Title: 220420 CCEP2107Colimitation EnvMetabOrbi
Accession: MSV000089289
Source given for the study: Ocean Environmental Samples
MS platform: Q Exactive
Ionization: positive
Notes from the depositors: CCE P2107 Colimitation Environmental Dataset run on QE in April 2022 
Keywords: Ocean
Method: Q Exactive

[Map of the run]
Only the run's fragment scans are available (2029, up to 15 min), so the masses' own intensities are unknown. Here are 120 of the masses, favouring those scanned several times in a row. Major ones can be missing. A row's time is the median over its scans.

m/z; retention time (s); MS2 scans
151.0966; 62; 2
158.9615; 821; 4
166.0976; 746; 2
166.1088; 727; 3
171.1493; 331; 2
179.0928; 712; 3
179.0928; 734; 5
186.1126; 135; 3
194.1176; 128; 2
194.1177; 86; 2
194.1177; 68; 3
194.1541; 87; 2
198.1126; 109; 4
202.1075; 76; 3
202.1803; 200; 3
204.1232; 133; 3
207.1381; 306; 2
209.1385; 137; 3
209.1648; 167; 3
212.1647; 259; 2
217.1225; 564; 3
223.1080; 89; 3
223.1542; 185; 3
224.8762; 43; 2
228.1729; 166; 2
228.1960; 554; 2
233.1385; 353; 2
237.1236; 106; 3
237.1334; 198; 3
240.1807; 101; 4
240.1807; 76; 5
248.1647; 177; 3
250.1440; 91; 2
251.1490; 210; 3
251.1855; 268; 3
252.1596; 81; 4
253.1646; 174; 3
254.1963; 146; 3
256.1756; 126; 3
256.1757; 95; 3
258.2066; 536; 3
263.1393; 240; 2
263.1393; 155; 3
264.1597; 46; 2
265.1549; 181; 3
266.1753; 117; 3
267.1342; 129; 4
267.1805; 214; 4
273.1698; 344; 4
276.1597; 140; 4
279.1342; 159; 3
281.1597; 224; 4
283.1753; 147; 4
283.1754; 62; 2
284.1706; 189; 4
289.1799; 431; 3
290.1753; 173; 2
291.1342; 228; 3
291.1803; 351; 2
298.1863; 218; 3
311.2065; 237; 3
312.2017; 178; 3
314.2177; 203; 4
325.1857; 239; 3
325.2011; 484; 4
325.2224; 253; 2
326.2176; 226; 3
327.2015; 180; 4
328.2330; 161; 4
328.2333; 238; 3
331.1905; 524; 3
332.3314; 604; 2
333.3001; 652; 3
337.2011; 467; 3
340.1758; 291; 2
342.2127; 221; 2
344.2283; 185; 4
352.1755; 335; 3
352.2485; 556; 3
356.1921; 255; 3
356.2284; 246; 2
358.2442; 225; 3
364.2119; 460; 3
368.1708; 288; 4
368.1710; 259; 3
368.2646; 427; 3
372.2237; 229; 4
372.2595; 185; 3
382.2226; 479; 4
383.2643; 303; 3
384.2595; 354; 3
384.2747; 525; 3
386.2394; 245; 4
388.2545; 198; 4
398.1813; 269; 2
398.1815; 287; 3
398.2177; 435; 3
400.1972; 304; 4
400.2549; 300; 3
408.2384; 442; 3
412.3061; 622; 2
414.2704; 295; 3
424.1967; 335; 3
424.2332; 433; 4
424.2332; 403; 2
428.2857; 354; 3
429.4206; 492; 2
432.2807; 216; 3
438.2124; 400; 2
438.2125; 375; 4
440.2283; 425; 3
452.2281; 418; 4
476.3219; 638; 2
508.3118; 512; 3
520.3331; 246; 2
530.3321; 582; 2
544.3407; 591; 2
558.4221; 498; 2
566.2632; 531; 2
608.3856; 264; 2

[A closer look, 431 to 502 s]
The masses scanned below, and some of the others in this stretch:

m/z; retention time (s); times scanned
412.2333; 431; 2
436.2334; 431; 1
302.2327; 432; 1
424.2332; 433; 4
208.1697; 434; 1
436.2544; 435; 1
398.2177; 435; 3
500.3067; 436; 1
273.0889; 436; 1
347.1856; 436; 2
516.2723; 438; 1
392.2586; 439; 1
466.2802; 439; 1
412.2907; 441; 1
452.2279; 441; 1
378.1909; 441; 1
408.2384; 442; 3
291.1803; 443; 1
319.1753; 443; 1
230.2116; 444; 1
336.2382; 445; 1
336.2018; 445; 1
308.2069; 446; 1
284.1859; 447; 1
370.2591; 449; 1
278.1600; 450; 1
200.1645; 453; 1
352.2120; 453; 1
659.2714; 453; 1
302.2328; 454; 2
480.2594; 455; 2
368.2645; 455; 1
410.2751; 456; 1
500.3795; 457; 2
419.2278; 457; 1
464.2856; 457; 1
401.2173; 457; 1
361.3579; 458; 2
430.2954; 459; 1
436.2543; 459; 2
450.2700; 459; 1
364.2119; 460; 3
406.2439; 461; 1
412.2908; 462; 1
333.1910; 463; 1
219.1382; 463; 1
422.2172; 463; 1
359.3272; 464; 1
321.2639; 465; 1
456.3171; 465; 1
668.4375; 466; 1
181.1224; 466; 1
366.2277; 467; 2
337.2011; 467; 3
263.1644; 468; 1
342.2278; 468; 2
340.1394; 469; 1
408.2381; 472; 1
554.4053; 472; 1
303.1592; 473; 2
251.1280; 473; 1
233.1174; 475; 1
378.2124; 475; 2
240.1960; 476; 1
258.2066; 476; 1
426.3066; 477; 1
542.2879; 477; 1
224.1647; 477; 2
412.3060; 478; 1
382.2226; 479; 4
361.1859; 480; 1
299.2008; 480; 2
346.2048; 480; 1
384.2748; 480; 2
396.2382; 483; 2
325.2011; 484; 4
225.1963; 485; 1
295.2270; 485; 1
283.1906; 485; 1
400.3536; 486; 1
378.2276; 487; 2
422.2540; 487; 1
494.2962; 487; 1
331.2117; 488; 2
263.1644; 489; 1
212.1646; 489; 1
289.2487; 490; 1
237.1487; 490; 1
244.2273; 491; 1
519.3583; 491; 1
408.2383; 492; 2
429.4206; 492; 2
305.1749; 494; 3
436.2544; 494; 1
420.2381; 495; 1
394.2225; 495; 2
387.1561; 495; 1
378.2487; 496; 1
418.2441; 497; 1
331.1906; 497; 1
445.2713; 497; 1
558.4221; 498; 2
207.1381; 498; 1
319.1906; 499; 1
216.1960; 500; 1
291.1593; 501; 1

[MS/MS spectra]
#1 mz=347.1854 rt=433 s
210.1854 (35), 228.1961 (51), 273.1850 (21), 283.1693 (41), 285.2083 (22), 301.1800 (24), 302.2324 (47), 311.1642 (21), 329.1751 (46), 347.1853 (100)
The ion is C20H27O5+.
Peak formulas, by exact mass:
  273.1850 C18H25O2+ loss of C2H2O3
  283.1693 C19H23O2+ loss of CH2O2 + H2O
  301.1800 C19H25O3+ loss of CH2O2
  311.1642 C20H23O3+ loss of 2 H2O
  329.1751 C20H25O4+ loss of H2O
  347.1853 C20H27O5+ precursor

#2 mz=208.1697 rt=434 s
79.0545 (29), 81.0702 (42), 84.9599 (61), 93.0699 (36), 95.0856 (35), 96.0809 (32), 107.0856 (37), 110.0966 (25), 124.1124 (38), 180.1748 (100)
Best ion formula, uncertain: C13H22NO+.
Peak formulas, by exact mass:
  79.0545 C6H7+
  81.0702 C6H9+
  93.0699 C7H9+
  95.0856 C7H11+
  96.0809 C6H10N+
  107.0856 C8H11+
  110.0966 C7H12N+ loss of C6H10O
  124.1124 C8H14N+ loss of C5H8O
  180.1748 C12H22N+ loss of CO
Structure candidates for C13H23NO2 [M+H-H2O]+, most likely first:
  12-cyanododecanoic acid, N#CCCCCCCCCCCCC(=O)O, p=0.10
  none of these, p=0.90

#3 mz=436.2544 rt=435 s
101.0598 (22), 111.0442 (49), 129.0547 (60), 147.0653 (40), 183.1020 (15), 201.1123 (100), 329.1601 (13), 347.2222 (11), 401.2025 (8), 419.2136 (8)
Likely (AA-BD)2 linear, O=C(O)CCCCC(=O)OCCCCOC(=O)CCCCC(=O)OCCCCO (C20H34O9, [M+NH4]+). Likely class: Hydroxy acids and derivatives.
Peak formulas, by exact mass:
  101.0598 C5H9O2+ (piece *CCCCC(=O)O)
  111.0442 C6H7O2+
  129.0547 C6H9O3+
  147.0653 C6H11O4+ (piece *OC(=O)CCCCC(=O)O)
  183.1020 C10H15O3+
  201.1123 C10H17O4+
Structure candidates for C20H34O9 [M+NH4]+, most likely first:
  (AA-BD)2 linear, O=C(O)CCCCC(=O)OCCCCOC(=O)CCCCC(=O)OCCCCO, p=0.80
  none of these, p=0.20

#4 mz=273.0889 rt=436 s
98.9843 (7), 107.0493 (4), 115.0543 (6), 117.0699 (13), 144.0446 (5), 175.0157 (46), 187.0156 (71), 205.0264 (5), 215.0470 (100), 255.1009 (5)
Best ion formula, uncertain: C12H18O5P+.
Peak formulas, by exact mass:
  98.9843 H4O4P+
  115.0543 C9H7+
  117.0699 C9H9+
  175.0157 C6H8O4P+ loss of C6H10O
  187.0156 C7H8O4P+ loss of C5H10O
  205.0264 C7H10O5P+ loss of C5H8
  215.0470 C9H12O4P+ loss of C3H6O

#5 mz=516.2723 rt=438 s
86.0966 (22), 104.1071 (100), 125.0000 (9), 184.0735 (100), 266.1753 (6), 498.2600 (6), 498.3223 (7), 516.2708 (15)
Tentatively the lipid LPC 17:5;O (C25H42NO8P, [M+H]+).
Peak formulas, by exact mass:
  86.0966 C5H12N+
  104.1071 C5H14NO+
  125.0000 C2H6O4P+
  184.0735 C5H15NO4P+
  266.1753 C15H24NO3+
  516.2708 C25H43NO8P+ precursor

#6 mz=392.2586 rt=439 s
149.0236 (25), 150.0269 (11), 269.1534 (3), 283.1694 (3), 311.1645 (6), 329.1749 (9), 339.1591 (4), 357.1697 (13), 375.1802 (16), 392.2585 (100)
Unknown.

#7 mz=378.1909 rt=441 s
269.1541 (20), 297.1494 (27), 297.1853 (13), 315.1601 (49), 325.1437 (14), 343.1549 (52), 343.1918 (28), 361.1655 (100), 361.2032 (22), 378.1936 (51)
C20H28NO6+; most likely C20H24O6 as [M+NH4]+. No structure assigned.
Peak formulas, by exact mass:
  269.1541 C18H21O2+
  297.1494 C19H21O3+
  315.1601 C19H23O4+ loss of CH5NO2
  325.1437 C20H21O4+ loss of 2 H2O + NH3
  343.1549 C20H23O5+ loss of H2O + NH3
  361.1655 C20H25O6+ loss of NH3
  378.1936 C20H28NO6+ precursor

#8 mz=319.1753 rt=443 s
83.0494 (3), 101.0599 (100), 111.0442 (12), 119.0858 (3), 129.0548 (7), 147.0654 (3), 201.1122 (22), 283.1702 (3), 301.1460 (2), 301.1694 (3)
C15H27O7+; most likely C15H26O7 as [M+H]+. No structure assigned.
Peak formulas, by exact mass:
  101.0599 C5H9O2+
  111.0442 C6H7O2+
  129.0548 C6H9O3+
  201.1122 C10H17O4+
Structure candidates for C15H26O7 [M+H]+, most likely first:
  5-[6-(4-hydroxybutoxy)-6-oxohexanoyl]oxypentanoic acid, O=C(O)CCCCOC(=O)CCCCC(=O)OCCCCO, p=0.14
  none of these, p=0.86

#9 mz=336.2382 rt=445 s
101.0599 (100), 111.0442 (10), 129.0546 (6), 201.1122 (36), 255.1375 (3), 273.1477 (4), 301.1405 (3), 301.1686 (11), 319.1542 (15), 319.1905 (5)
Best ion formula, uncertain: C16H34NO6+. This spectrum alone may not be enough to confirm it.
Peak formulas, by exact mass:
  101.0599 C5H9O2+
  111.0442 C6H7O2+
  129.0546 C6H9O3+

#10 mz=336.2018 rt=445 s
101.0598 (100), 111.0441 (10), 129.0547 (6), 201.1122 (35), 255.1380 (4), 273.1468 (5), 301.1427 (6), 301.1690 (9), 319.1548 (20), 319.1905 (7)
Appears at about the same time as scan 8, and the two masses fit one molecule, C15H26O7, as [M+H]+ there and [M+NH4]+ here. The ion is then C15H30NO7+.
Peak formulas, by exact mass:
  101.0598 C5H9O2+
  111.0441 C6H7O2+
  129.0547 C6H9O3+
  201.1122 C10H17O4+

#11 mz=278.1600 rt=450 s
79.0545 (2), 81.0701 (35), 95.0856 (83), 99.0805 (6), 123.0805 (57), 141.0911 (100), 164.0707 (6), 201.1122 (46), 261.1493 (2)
The ion is C12H24NO6+.
Peak formulas, by exact mass:
  81.0701 C6H9+
  95.0856 C7H11+
  99.0805 C6H11O+
  123.0805 C8H11O+
  141.0911 C8H13O2+
  164.0707 C9H10NO2+
  201.1122 C10H17O4+ loss of C2H7NO2

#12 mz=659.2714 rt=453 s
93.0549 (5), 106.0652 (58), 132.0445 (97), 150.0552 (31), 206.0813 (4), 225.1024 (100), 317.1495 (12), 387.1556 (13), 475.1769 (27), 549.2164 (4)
C35H39N4O9+; most likely C35H38N4O9 as [M+H]+. No structure assigned. Likely class: Benzene and substituted derivatives.
Peak formulas, by exact mass:
  93.0549 C3H9O3+
  106.0652 C7H8N+
  132.0445 C8H6NO+
  150.0552 C8H8NO2+
  225.1024 C14H13N2O+
  317.1495 C17H21N2O4+
  387.1556 C20H23N2O6+
  475.1769 C28H27O7+
Structure candidates for C35H38N4O9 [M+H]+, most likely first:
  O=C(Nc1ccc(Cc2ccc(NC(=O)OCC(O)CO)cc2)cc1)Nc1ccc(Cc2ccc(NC(=O)OCC(O)CO)cc2)cc1 (in silico), p=0.20
  none of these, p=0.80

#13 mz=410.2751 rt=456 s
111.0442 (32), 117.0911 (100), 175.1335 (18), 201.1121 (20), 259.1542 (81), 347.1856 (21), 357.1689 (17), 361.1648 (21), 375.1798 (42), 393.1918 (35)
Fragments with one fitting formula: 117.0911 C6H13O2+, 111.0442 C6H7O2+.

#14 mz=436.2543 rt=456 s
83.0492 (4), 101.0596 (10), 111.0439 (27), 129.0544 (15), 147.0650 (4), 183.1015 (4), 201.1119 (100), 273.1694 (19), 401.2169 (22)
Likely (AA-BD)2 linear, O=C(O)CCCCC(=O)OCCCCOC(=O)CCCCC(=O)OCCCCO (C20H34O9, [M+NH4]+). Likely class: Hydroxy acids and derivatives.
Peak formulas, by exact mass:
  101.0596 C5H9O2+ (piece *CCCCC(=O)O)
  111.0439 C6H7O2+
  129.0544 C6H9O3+
  147.0650 C6H11O4+ (piece *OC(=O)CCCCC(=O)O)
  201.1119 C10H17O4+
  273.1694 C14H25O5+ (piece *CCCCOC(=O)CCCCC(=O)OCCCCO)
  401.2169 C20H33O8+ loss of H2O + NH3
Structure candidates for C20H34O9 [M+NH4]+, most likely first:
  (AA-BD)2 linear, O=C(O)CCCCC(=O)OCCCCOC(=O)CCCCC(=O)OCCCCO, p=0.80
  none of these, p=0.20

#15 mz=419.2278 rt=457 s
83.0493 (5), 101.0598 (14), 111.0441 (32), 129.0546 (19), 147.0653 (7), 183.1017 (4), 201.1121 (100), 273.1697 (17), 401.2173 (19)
Comes out with scan 14, and together they fit one molecule, C20H34O9, as [M+NH4]+ there and [M+H]+ here. Level 3: C20H34O9 | [M+H]+ | (AA-BD)2 linear or isomer | O=C(O)CCCCC(=O)OCCCCOC(=O)CCCCC(=O)OCCCCO.
Peak formulas, by exact mass:
  83.0493 C5H7O+
  101.0598 C5H9O2+
  111.0441 C6H7O2+
  129.0546 C6H9O3+
  147.0653 C6H11O4+
  183.1017 C10H15O3+
  201.1121 C10H17O4+
  401.2173 C20H33O8+ loss of H2O

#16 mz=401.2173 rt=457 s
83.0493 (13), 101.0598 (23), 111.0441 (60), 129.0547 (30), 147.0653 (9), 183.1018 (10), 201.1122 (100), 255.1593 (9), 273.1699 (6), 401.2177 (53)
Comes out with scan 14, and the two masses fit one molecule, C20H34O9, as [M+NH4]+ there and [M+H-H2O]+ here. That would make the ion C20H33O8+.
Peak formulas, by exact mass:
  83.0493 C5H7O+
  101.0598 C5H9O2+
  111.0441 C6H7O2+
  129.0547 C6H9O3+
  147.0653 C6H11O4+
  183.1018 C10H15O3+
  201.1122 C10H17O4+
  255.1593 C14H23O4+
  273.1699 C14H25O5+
  401.2177 C20H33O8+ precursor

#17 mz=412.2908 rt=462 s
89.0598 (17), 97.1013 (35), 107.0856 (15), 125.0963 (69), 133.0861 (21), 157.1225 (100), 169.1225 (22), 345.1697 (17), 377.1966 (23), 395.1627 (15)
C19H42NO8+; most likely C19H38O8 as [M+NH4]+. No structure assigned. Likely class: Fatty Acyls.
Peak formulas, by exact mass:
  89.0598 C4H9O2+
  97.1013 C7H13+
  107.0856 C8H11+
  125.0963 C8H13O+
  133.0861 C6H13O3+
  157.1225 C9H17O2+
  169.1225 C10H17O2+

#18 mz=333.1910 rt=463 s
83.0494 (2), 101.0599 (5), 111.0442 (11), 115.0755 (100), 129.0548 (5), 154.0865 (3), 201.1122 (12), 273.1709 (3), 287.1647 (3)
C16H29O7+; most likely C16H28O7 as [M+H]+. No structure assigned.
Peak formulas, by exact mass:
  101.0599 C5H9O2+
  111.0442 C6H7O2+
  115.0755 C6H11O2+
  129.0548 C6H9O3+
  201.1122 C10H17O4+

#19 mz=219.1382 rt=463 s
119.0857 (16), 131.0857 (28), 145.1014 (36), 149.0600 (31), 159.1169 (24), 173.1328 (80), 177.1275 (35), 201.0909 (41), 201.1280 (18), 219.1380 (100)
The ion is C14H19O2+.
Peak formulas, by exact mass:
  119.0857 C9H11+
  131.0857 C10H11+ loss of C4H8O2
  145.1014 C11H13+ loss of C3H6O2
  149.0600 C9H9O2+ loss of C5H10
  159.1169 C12H15+ loss of C2H4O2
  173.1328 C13H17+ loss of CH2O2
  177.1275 C12H17O+ loss of C2H2O
  201.1280 C14H17O+ loss of H2O
  219.1380 C14H19O2+ precursor

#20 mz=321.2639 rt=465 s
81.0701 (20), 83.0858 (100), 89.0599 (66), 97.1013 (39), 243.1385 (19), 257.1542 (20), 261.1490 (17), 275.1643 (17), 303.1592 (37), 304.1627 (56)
C17H37O5+; most likely C17H36O5 as [M+H]+. No structure assigned.
Peak formulas, by exact mass:
  81.0701 C6H9+
  83.0858 C6H11+
  97.1013 C7H13+

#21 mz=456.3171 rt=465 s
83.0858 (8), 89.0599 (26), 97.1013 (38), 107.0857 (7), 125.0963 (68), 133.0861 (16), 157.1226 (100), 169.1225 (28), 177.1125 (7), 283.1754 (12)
C21H46NO9+; most likely C21H42O9 as [M+NH4]+. No structure assigned. Likely class: Fatty Acyls.
Peak formulas, by exact mass:
  83.0858 C6H11+
  89.0599 C4H9O2+
  97.1013 C7H13+
  107.0857 C8H11+
  125.0963 C8H13O+
  133.0861 C6H13O3+
  157.1226 C9H17O2+
  169.1225 C10H17O2+
  177.1125 C8H17O4+
  283.1754 C12H27O7+

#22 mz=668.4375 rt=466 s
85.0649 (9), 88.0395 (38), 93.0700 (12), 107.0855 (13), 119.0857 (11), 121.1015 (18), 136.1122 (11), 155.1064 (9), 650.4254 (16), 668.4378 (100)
Best ion formula, uncertain: C36H62NO10+.
Peak formulas, by exact mass:
  85.0649 C5H9O+
  88.0395 C3H6NO2+
  93.0700 C7H9+
  107.0855 C8H11+
  119.0857 C9H11+
  121.1015 C9H13+
  136.1122 C9H14N+
  155.1064 C9H15O2+
  650.4254 C36H60NO9+ loss of H2O
  668.4378 C36H62NO10+ precursor

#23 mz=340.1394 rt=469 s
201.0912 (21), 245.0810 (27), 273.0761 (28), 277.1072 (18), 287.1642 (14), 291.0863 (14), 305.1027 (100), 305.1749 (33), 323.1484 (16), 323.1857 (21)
C16H22NO7+; most likely C16H18O7 as [M+NH4]+. No structure assigned.
Peak formulas, by exact mass:
  201.0912 C13H13O2+
  245.0810 C14H13O4+
  273.0761 C15H13O5+
  277.1072 C15H17O5+ loss of CH5NO2
  291.0863 C15H15O6+
  305.1027 C16H17O6+ loss of H2O + NH3

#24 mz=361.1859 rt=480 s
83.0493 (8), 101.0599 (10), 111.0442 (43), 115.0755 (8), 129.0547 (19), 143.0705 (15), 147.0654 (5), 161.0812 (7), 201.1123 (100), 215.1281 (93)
C17H29O8+; most likely C17H28O8 as [M+H]+. No structure assigned.
Peak formulas, by exact mass:
  83.0493 C5H7O+
  101.0599 C5H9O2+
  111.0442 C6H7O2+
  115.0755 C6H11O2+
  129.0547 C6H9O3+
  143.0705 C7H11O3+
  147.0654 C6H11O4+
  161.0812 C7H13O4+
  201.1123 C10H17O4+
  215.1281 C11H19O4+

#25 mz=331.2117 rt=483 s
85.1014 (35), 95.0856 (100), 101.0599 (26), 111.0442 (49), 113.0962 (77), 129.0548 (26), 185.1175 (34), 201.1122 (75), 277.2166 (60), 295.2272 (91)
C17H31O6+; most likely C17H30O6 as [M+H]+. No structure assigned. A better scan would help confirm this.
Peak formulas, by exact mass:
  85.1014 C6H13+
  95.0856 C7H11+
  101.0599 C5H9O2+
  111.0442 C6H7O2+
  113.0962 C7H13O+
  129.0548 C6H9O3+
  185.1175 C10H17O3+
  201.1122 C10H17O4+

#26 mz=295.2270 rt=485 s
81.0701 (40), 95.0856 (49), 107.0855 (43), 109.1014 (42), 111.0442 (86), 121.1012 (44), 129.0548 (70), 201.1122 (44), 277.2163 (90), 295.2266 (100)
The ion is C18H31O3+.
Peak formulas, by exact mass:
  81.0701 C6H9+
  95.0856 C7H11+
  107.0855 C8H11+
  109.1014 C8H13+
  111.0442 C6H7O2+
  121.1012 C9H13+
  129.0548 C6H9O3+
  277.2163 C18H29O2+ loss of H2O
  295.2266 C18H31O3+ precursor

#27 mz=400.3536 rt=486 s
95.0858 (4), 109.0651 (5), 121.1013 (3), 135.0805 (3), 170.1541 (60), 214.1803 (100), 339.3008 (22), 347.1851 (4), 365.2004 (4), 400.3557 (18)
C22H46N3O3+; most likely C22H45N3O3 as [M+H]+. No structure assigned. Likely class: Fatty Acyls.
Peak formulas, by exact mass:
  109.0651 C7H9O+
  170.1541 C10H20NO+
  214.1803 C12H24NO2+
  339.3008 C20H39N2O2+ loss of C2H7NO
  400.3557 C22H46N3O3+ precursor
Structure candidates for C22H45N3O3 [M+H]+, most likely first:
  CCCCCCCC(=O)NCCN(CCO)CCNC(=O)CCCCCCC, p=0.21
  CCCCCCCC(=O)NCCNCCN(CCO)C(=O)CCCCCCC (in silico), p=0.03
  none of these, p=0.76

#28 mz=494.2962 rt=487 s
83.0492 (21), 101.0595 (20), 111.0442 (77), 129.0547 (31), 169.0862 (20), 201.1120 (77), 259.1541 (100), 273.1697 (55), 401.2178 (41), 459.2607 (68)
C23H44NO10+; most likely C23H40O10 as [M+NH4]+. No structure assigned.
Peak formulas, by exact mass:
  83.0492 C5H7O+
  101.0595 C5H9O2+
  111.0442 C6H7O2+
  129.0547 C6H9O3+
  169.0862 C9H13O3+
  201.1120 C10H17O4+
  259.1541 C13H23O5+
  273.1697 C14H25O5+
  401.2178 C20H33O8+
  459.2607 C23H39O9+ loss of H2O + NH3

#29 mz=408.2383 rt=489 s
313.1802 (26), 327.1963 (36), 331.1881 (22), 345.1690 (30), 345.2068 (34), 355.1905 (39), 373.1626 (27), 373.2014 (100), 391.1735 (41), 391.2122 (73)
C22H34NO6+; most likely C22H30O6 as [M+NH4]+. No structure assigned.
Peak formulas, by exact mass:
  313.1802 C20H25O3+
  327.1963 C21H27O3+
  345.2068 C21H29O4+ loss of CH5NO2
  355.1905 C22H27O4+ loss of 2 H2O + NH3
  373.2014 C22H29O5+ loss of H2O + NH3
  391.2122 C22H31O6+ loss of NH3

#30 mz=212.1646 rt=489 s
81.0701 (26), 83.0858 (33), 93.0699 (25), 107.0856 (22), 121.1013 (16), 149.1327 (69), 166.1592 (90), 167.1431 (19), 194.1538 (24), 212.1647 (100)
The ion is C12H22NO2+.
Peak formulas, by exact mass:
  81.0701 C6H9+
  83.0858 C6H11+
  93.0699 C7H9+
  107.0856 C8H11+
  121.1013 C9H13+ loss of C3H9NO2
  149.1327 C11H17+ loss of CH5NO2
  166.1592 C11H20N+ loss of CH2O2
  167.1431 C11H19O+ loss of CH3NO
  194.1538 C12H20NO+ loss of H2O
  212.1647 C12H22NO2+ precursor

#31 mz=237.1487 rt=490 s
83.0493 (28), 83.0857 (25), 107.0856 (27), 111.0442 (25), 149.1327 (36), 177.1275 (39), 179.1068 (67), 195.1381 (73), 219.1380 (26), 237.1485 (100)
C14H21O3+; most likely C14H20O3 as [M+H]+. No structure assigned.
Peak formulas, by exact mass:
  83.0493 C5H7O+
  83.0857 C6H11+
  107.0856 C8H11+
  111.0442 C6H7O2+
  149.1327 C11H17+ loss of C3H4O3
  177.1275 C12H17O+ loss of C2H4O2
  179.1068 C11H15O2+ loss of C3H6O
  195.1381 C12H19O2+ loss of C2H2O
  219.1380 C14H19O2+ loss of H2O
  237.1485 C14H21O3+ precursor

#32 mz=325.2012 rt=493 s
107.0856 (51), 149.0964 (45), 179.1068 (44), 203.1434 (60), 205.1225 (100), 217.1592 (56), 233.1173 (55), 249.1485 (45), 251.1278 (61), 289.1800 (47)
The ion is C18H29O5+.
Peak formulas, by exact mass:
  107.0856 C8H11+
  149.0964 C10H13O+
  179.1068 C11H15O2+
  203.1434 C14H19O+
  205.1225 C13H17O2+
  217.1592 C15H21O+
  249.1485 C15H21O3+ loss of C3H8O2
  251.1278 C14H19O4+ loss of C4H10O
  289.1800 C18H25O3+ loss of 2 H2O

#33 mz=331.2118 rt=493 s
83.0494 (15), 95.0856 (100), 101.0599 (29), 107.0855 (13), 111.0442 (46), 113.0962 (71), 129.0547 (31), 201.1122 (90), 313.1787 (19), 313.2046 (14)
C17H31O6+; most likely C17H30O6 as [M+H]+. No structure assigned.
Peak formulas, by exact mass:
  83.0494 C5H7O+
  95.0856 C7H11+
  101.0599 C5H9O2+
  107.0855 C8H11+
  111.0442 C6H7O2+
  113.0962 C7H13O+
  129.0547 C6H9O3+
  201.1122 C10H17O4+

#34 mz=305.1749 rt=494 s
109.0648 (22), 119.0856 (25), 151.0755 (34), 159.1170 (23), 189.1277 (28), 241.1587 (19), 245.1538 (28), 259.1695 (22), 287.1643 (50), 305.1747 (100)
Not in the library, but it fragments like parthenolide (C=C1C(=O)OC2C1CCC(C)=CCCC1(C)OC21) offset by +56.0262 = +C3H4O. Formula C18H24O4, [M+H]+. Treat the relationship as a lead only.
Peak formulas, by exact mass:
  109.0648 C7H9O+
  119.0856 C9H11+
  151.0755 C9H11O2+
  159.1170 C12H15+
  189.1277 C13H17O+
  241.1587 C17H21O+ loss of CH2O2 + H2O
  245.1538 C16H21O2+ loss of C2H4O2
  259.1695 C17H23O2+ loss of CH2O2
  287.1643 C18H23O3+ loss of H2O
  305.1747 C18H25O4+ precursor

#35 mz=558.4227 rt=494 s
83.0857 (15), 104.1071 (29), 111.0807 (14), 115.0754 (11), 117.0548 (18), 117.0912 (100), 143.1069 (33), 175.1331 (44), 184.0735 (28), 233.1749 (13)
The ion is C27H60NO10+. Likely class: Organooxygen compounds.
Peak formulas, by exact mass:
  83.0857 C6H11+
  111.0807 C7H11O+
  115.0754 C6H11O2+
  117.0548 C5H9O3+
  117.0912 C6H13O2+
  143.1069 C8H15O2+
  175.1331 C9H19O3+
  233.1749 C12H25O4+

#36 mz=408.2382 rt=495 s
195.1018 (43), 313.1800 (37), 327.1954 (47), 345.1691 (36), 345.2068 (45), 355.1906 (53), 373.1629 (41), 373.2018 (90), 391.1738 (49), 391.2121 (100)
C22H34NO6+; most likely C22H30O6 as [M+NH4]+. No structure assigned.
Peak formulas, by exact mass:
  195.1018 C11H15O3+
  313.1800 C20H25O3+
  327.1954 C21H27O3+
  345.1691 C20H25O5+
  345.2068 C21H29O4+ loss of CH5NO2
  355.1906 C22H27O4+ loss of 2 H2O + NH3
  373.2018 C22H29O5+ loss of H2O + NH3
  391.2121 C22H31O6+ loss of NH3

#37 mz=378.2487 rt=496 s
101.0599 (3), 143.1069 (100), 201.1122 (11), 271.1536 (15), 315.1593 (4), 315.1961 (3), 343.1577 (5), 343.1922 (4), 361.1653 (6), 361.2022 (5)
C18H36NO7+; most likely C18H32O7 as [M+NH4]+. No structure assigned.
Peak formulas, by exact mass:
  143.1069 C8H15O2+
  201.1122 C10H17O4+

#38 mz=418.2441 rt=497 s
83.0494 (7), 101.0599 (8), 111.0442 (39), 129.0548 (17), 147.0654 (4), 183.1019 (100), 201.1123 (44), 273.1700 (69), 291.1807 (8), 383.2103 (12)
[M+NH4]+ of C20H32O8; best candidate, uncertain: (AA-BD)2 cylic, O=C1CCCCC(=O)OCCCCOC(=O)CCCCC(=O)OCCCCO1.
Peak formulas, by exact mass:
  83.0494 C5H7O+
  101.0599 C5H9O2+
  111.0442 C6H7O2+
  129.0548 C6H9O3+
  147.0654 C6H11O4+
  183.1019 C10H15O3+
  201.1123 C10H17O4+
  273.1700 C14H25O5+
  291.1807 C14H27O6+
Structure candidates for C20H32O8 [M+NH4]+, most likely first:
  (AA-BD)2 cylic, O=C1CCCCC(=O)OCCCCOC(=O)CCCCC(=O)OCCCCO1, p=0.63
  1,4,13,16-tetraoxacyclotetracosane-5,12,17,24-tetrone, O=C1CCCCCCC(=O)OCCOC(=O)CCCCCCC(=O)OCCO1, p=0.05
  1,6,13,18-tetraoxacyclotetracosane-2,5,14,17-tetrone, O=C1CCC(=O)OCCCCCCOC(=O)CCC(=O)OCCCCCCO1, p=0.05
  none of these, p=0.27

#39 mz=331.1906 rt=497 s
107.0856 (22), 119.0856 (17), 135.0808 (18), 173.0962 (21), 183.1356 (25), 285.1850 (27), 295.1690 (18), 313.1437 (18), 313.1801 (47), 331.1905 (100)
The ion is C20H27O4+.
Peak formulas, by exact mass:
  107.0856 C8H11+
  119.0856 C9H11+
  135.0808 C9H11O+
  173.0962 C12H13O+
  285.1850 C19H25O2+ loss of CH2O2
  295.1690 C20H23O2+ loss of 2 H2O
  313.1801 C20H25O3+ loss of H2O
  331.1905 C20H27O4+ precursor

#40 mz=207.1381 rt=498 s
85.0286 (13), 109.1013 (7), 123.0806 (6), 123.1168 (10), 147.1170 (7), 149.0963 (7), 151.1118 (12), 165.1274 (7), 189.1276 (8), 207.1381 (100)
The ion is C13H19O2+.
Peak formulas, by exact mass:
  85.0286 C4H5O2+
  109.1013 C8H13+ loss of C5H6O2
  123.0806 C8H11O+ loss of C5H8O
  123.1168 C9H15+ loss of C4H4O2
  147.1170 C11H15+ loss of C2H4O2
  149.0963 C10H13O+ loss of C3H6O
  151.1118 C10H15O+ loss of C3H4O
  165.1274 C11H17O+ loss of C2H2O
  189.1276 C13H17O+ loss of H2O
  207.1381 C13H19O2+ precursor

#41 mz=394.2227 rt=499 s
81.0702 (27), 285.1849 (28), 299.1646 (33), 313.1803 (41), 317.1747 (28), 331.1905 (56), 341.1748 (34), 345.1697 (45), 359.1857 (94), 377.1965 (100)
C21H32NO6+; most likely C21H28O6 as [M+NH4]+. No structure assigned.
Peak formulas, by exact mass:
  81.0702 C6H9+
  285.1849 C19H25O2+
  299.1646 C19H23O3+
  313.1803 C20H25O3+
  317.1747 C19H25O4+ loss of C2H7NO2
  331.1905 C20H27O4+ loss of CH5NO2
  341.1748 C21H25O4+ loss of 2 H2O + NH3
  345.1697 C20H25O5+
  359.1857 C21H27O5+ loss of H2O + NH3
  377.1965 C21H29O6+ loss of NH3

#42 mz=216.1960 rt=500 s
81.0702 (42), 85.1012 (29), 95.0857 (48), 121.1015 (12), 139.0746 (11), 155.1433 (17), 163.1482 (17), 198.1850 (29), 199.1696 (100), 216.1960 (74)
The ion is C12H26NO2+.
Peak formulas, by exact mass:
  81.0702 C6H9+
  85.1012 C6H13+
  95.0857 C7H11+
  121.1015 C9H13+
  155.1433 C10H19O+ loss of C2H7NO
  163.1482 C12H19+ loss of 2 H2O + NH3
  198.1850 C12H24NO+ loss of H2O
  199.1696 C12H23O2+ loss of NH3
  216.1960 C12H26NO2+ precursor

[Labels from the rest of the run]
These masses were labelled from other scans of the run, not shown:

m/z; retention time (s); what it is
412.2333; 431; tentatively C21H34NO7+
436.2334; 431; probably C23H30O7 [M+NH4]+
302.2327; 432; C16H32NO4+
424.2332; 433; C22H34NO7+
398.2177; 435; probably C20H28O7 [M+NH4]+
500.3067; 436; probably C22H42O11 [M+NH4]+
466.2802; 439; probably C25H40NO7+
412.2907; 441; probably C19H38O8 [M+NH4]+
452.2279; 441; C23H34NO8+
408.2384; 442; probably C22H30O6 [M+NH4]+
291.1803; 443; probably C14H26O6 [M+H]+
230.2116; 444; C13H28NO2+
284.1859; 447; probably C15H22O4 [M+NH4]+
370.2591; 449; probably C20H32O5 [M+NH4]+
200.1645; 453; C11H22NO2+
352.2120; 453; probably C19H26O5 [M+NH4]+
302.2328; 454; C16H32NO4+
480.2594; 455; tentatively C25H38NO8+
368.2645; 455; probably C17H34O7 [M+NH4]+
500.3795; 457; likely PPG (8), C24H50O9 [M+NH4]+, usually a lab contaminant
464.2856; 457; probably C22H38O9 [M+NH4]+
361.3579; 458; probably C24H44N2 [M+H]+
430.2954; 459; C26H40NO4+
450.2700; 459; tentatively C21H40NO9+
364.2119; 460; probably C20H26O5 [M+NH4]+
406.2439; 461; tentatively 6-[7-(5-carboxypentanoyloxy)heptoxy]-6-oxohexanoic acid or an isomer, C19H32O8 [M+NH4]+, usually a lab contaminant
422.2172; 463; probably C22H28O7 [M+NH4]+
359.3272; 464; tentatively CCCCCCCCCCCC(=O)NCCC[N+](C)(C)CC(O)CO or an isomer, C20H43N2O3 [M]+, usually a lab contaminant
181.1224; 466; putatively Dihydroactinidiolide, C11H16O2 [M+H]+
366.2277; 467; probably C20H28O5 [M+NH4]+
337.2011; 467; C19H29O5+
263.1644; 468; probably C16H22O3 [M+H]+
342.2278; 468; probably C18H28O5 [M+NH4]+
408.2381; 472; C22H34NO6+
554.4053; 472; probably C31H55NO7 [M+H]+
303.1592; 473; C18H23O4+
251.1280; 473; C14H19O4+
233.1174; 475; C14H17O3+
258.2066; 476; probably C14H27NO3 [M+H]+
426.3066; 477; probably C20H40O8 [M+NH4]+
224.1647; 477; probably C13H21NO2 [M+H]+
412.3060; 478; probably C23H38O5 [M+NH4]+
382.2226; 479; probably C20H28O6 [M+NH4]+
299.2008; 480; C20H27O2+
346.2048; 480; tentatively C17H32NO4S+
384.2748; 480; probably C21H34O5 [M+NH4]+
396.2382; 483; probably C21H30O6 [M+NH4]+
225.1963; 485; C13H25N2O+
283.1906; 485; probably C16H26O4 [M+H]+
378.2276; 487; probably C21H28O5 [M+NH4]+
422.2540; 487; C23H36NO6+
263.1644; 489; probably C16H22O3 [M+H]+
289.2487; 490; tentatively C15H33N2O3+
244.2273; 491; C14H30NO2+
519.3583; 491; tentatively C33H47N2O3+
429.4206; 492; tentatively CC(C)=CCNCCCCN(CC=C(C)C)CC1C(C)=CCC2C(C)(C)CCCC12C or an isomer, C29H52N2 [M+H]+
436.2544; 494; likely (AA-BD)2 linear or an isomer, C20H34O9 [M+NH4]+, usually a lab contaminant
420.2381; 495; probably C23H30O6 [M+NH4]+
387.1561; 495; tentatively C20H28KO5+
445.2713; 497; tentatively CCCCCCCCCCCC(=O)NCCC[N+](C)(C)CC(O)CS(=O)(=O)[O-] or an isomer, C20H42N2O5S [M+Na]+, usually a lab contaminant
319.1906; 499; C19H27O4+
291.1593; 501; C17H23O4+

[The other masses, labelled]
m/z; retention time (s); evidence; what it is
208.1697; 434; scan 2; tentatively C13H22NO+
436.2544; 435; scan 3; likely (AA-BD)2 linear, C20H34O9 [M+NH4]+, usually a lab contaminant
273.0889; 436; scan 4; tentatively C12H18O5P+
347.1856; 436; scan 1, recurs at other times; C20H27O5+ (perhaps background, or a peak's tail)
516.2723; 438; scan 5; tentatively LPC 17:5;O, C25H42NO8P [M+H]+
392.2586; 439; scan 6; unlabelled
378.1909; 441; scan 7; probably C20H24O6 [M+NH4]+
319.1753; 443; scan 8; probably C15H26O7 [M+H]+
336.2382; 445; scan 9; tentatively C16H34NO6+
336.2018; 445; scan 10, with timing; probably [M+NH4]+ of the molecule that gives 319.1753 (C15H26O7)
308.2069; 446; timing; probably [M+NH4]+ of the molecule that gives 291.1803 (C14H26O6)
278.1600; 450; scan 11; C12H24NO6+
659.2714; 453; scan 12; probably C35H38N4O9 [M+H]+
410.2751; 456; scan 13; unlabelled
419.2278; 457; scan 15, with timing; probably [M+H]+ of the molecule that gives 436.2543 (likely (AA-BD)2 linear), usually a lab contaminant
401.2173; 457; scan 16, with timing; probably [M+H-H2O]+ of the molecule that gives 436.2543 (likely (AA-BD)2 linear), usually a lab contaminant
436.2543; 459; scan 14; likely (AA-BD)2 linear, C20H34O9 [M+NH4]+, usually a lab contaminant
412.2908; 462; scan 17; probably C19H38O8 [M+NH4]+
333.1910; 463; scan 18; probably C16H28O7 [M+H]+
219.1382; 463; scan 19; C14H19O2+
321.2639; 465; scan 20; probably C17H36O5 [M+H]+
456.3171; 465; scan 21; probably C21H42O9 [M+NH4]+
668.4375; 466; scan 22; tentatively C36H62NO10+
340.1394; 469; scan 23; probably C16H18O7 [M+NH4]+
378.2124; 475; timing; probably [M+NH4]+ of the molecule that gives 361.1859 (C17H28O8)
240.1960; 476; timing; probably [M+H-H2O]+ of the molecule that gives 258.2066 (C14H27NO3)
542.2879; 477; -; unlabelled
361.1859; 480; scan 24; probably C17H28O8 [M+H]+
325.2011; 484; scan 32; C18H29O5+
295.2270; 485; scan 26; C18H31O3+
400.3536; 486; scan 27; probably C22H45N3O3 [M+H]+
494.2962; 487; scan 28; probably C23H40O10 [M+NH4]+
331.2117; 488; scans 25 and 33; probably C17H30O6 [M+H]+
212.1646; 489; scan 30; C12H22NO2+
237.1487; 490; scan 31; probably C14H20O3 [M+H]+
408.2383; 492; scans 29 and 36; probably C22H30O6 [M+NH4]+
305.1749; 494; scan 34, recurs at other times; probably C18H24O4 [M+H]+ (perhaps background, or a peak's tail)
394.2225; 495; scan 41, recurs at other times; probably C21H28O6 [M+NH4]+ (perhaps background, or a peak's tail)
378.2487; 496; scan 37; probably C18H32O7 [M+NH4]+
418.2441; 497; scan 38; tentatively (AA-BD)2 cylic, C20H32O8 [M+NH4]+, usually a lab contaminant
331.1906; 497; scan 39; C20H27O4+
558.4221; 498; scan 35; C27H60NO10+
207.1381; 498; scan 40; C13H19O2+
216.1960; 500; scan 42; C12H26NO2+

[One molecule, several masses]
- At 443 s, 2 masses probably come from one molecule, C14H26O6: 291.1803 [M+H]+ and 308.2069 [M+NH4]+.
- At 443 s, 2 masses probably come from one molecule, C15H26O7: 319.1753 [M+H]+ and 336.2018 [M+NH4]+.
- At 459 s, 3 masses probably come from one molecule, likely (AA-BD)2 linear (C20H34O9), usually a lab contaminant: 436.2543 [M+NH4]+, 419.2278 [M+H]+ and 401.2173 [M+H-H2O]+.
- At 476 s, 2 masses probably come from one molecule, C14H27NO3: 258.2066 [M+H]+ and 240.1960 [M+H-H2O]+.
- At 480 s, 2 masses probably come from one molecule, C17H28O8: 361.1859 [M+H]+ and 378.2124 [M+NH4]+.